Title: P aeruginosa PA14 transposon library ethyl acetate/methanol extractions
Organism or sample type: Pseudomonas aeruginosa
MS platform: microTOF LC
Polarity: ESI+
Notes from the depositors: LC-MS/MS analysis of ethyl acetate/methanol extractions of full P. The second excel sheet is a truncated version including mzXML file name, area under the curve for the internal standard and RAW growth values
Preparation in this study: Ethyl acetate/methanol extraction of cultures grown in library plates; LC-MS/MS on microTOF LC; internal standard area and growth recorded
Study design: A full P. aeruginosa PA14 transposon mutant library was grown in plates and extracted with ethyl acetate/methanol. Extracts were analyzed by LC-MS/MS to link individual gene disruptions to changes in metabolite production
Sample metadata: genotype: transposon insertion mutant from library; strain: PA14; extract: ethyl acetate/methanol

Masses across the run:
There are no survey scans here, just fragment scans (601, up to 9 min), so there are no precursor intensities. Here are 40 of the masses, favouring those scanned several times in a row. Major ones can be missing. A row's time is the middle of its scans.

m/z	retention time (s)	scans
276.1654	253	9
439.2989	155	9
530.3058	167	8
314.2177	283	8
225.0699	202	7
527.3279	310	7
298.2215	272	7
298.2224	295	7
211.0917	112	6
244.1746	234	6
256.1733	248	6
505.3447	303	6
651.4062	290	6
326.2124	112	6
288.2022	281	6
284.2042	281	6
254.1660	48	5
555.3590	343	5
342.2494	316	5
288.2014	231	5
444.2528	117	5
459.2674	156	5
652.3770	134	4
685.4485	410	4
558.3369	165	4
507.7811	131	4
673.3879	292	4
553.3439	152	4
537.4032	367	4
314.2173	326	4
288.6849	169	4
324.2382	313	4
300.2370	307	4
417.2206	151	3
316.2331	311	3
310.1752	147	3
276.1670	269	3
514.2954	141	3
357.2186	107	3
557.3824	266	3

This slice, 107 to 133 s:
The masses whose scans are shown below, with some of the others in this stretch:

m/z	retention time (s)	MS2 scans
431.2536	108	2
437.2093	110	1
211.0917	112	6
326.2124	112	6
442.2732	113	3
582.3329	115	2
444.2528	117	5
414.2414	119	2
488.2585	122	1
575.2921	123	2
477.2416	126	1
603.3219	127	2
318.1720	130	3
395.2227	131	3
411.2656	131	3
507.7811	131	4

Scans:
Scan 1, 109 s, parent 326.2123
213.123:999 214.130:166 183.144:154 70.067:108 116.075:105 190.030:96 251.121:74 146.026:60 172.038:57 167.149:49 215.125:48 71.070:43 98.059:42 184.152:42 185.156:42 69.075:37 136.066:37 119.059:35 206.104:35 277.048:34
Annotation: Tentative composition C21H28NO2+. This scan alone may not settle the call. Some main peaks are unassigned, so the spectrum may be mixed.

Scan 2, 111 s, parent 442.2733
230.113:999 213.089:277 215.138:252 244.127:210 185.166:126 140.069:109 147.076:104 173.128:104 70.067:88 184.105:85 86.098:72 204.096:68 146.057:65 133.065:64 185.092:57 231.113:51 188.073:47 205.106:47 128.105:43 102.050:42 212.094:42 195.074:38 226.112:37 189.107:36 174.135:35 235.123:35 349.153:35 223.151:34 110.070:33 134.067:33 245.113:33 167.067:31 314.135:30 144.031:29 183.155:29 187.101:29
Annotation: Likely formula C20H35N5O6 ([M+H]+, ion C20H36N5O6+). Confidence 0.83.
Peak assignments:
  231.113 C13H15N2O2+
  230.113 C9H16N3O4+
  215.138 C10H19N2O3+
  204.096 C7H14N3O4+
  185.166 C10H21N2O+
  185.092 C8H13N2O3+
  173.128 C8H17N2O2+
  147.076 C5H11N2O3+
  146.057 C4H8N3O3+
  133.065 C9H9O+
  86.098 C5H12N+
  70.067 C4H8N+

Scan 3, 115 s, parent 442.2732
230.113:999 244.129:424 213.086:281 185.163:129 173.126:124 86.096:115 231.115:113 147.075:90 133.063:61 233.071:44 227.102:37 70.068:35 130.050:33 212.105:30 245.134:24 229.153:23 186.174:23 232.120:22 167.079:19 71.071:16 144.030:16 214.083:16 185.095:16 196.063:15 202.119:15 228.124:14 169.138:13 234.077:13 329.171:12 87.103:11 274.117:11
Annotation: Likely formula C20H35N5O6 ([M+H]+, ion C20H36N5O6+). Confidence 0.85.
Peak assignments:
  244.129 C10H18N3O4+
  233.071 C15H9N2O+
  230.113 C9H16N3O4+
  213.086 C9H13N2O4+
  86.096 C5H12N+
Ranked candidates for C20H35N5O6 [M+H]+:
  CCC(C)C(N)C(=O)NC(C(=O)N1CCCC1C(=O)NC(CC(N)=O)C(=O)O)C(C)C (in silico) (0.06)
  CC(C)CC(N)C(=O)NC(C(=O)N1CCCC1C(=O)NC(CC(N)=O)C(=O)O)C(C)C (in silico) (0.04)
  other (0.90)

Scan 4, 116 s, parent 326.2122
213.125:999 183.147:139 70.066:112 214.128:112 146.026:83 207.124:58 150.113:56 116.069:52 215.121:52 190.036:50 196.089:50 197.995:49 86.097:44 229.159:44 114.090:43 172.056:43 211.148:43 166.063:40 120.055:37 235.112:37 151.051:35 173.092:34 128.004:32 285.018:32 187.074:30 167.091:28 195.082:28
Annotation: Tentative composition C21H28NO2+. This scan alone may not settle the call. Some main peaks are unassigned, so the spectrum may be mixed.

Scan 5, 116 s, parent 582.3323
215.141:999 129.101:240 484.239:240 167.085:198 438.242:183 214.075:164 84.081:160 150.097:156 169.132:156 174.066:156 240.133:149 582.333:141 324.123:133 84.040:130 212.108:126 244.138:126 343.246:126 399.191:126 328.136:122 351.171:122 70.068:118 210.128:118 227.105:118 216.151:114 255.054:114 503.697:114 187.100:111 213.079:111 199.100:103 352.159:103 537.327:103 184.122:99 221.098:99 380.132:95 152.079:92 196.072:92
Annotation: Likely formula C26H43N7O8 ([M+H]+, ion C26H44N7O8+). Confidence 0.89. Likely class: Polypeptides. This scan alone may not settle the call.
Peak assignments:
  484.239 C21H34N5O8+ (C5H10N2 lost)
  399.191 C17H27N4O7+
  324.123 C8H18N7O7+
  216.151 C13H18N3+
  210.128 C15H16N+
  196.072 C8H10N3O3+
  174.066 C9H8N3O+
  167.085 C13H11+
  84.081 C5H10N+
Ranked candidates for C26H43N7O8 [M+H]+:
  CC(C)C(NC(=O)C1CCCN1C(=O)C(CCCCN)NC(=O)C(CCC(N)=O)NC(=O)C1CCC(=O)N1)C(=O)O (in silico) (0.14)
  other (0.86)

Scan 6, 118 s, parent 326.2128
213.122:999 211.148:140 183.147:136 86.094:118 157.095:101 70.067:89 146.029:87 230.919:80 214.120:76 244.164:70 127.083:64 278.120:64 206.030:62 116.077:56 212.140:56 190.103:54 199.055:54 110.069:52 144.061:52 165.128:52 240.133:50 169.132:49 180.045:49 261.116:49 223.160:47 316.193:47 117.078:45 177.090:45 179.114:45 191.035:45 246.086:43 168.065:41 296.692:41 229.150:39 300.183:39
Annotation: Tentative composition C21H28NO2+. This scan alone may not settle the call. Some main peaks are unassigned, so the spectrum may be mixed.

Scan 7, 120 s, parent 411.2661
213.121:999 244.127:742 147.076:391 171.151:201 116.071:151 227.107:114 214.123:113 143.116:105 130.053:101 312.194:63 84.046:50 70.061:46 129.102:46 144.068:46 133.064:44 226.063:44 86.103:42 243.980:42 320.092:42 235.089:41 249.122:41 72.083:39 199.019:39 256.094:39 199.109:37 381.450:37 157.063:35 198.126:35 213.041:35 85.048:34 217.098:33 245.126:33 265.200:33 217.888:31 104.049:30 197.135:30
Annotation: [M+H]+ of C20H34N4O5; a weak lead is CC(C)C(N)C(=O)NC(C(=O)N1CCCC1C(=O)N1CCCC1C(=O)O)C(C)C or something close to it. This scan alone may not settle the call. Confidence 0.56.
Peak assignments:
  312.194 C15H26N3O4+ (C5H9NO lost)
  244.127 C10H18N3O4+
  171.151 C9H19N2O+
  147.076 C5H11N2O3+
  133.064 C9H9O+
  129.102 C6H13N2O+
  116.071 C5H10NO2+
  84.046 C4H6NO+

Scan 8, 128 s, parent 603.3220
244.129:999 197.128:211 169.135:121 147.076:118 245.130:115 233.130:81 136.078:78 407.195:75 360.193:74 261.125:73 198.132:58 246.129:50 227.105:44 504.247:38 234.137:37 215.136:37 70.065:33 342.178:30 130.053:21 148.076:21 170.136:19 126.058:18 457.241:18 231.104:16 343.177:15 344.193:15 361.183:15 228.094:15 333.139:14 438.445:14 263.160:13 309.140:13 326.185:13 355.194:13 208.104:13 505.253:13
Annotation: [M+H]+ of C29H42N6O8; probably CC(C)C(N)C(=O)N1CCCC1C(=O)NC(Cc1ccc(O)cc1)C(=O)N1CCCC1C(=O)NC(CCC(N)=O)C(=O)O or a near isomer. Confidence 0.77. Likely class: Polypeptides.
Peak assignments:
  246.129 C18H16N+
  244.129 C10H18N3O4+
  197.128 C10H17N2O2+
  169.135 C9H17N2O+
  147.076 C5H11N2O3+

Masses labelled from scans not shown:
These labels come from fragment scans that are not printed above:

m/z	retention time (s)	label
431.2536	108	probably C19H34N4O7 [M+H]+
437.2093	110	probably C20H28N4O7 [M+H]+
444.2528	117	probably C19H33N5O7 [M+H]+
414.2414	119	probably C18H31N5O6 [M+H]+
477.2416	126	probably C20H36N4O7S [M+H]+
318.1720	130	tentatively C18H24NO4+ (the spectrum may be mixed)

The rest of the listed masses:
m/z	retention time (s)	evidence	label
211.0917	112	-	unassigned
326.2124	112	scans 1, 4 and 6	tentatively C21H28NO2+ (the spectrum may be mixed)
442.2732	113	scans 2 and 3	probably C20H35N5O6 [M+H]+
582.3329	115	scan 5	probably C26H43N7O8 [M+H]+
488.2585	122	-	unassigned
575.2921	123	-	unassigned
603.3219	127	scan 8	likely CC(C)C(N)C(=O)N1CCCC1C(=O)NC(Cc1ccc(O)cc1)C(=O)N1CCCC1C(=O)NC(CCC(N)=O)C(=O)O or an isomer, C29H42N6O8 [M+H]+
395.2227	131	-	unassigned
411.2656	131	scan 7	tentatively CC(C)C(N)C(=O)NC(C(=O)N1CCCC1C(=O)N1CCCC1C(=O)O)C(C)C or an isomer, C20H34N4O5 [M+H]+
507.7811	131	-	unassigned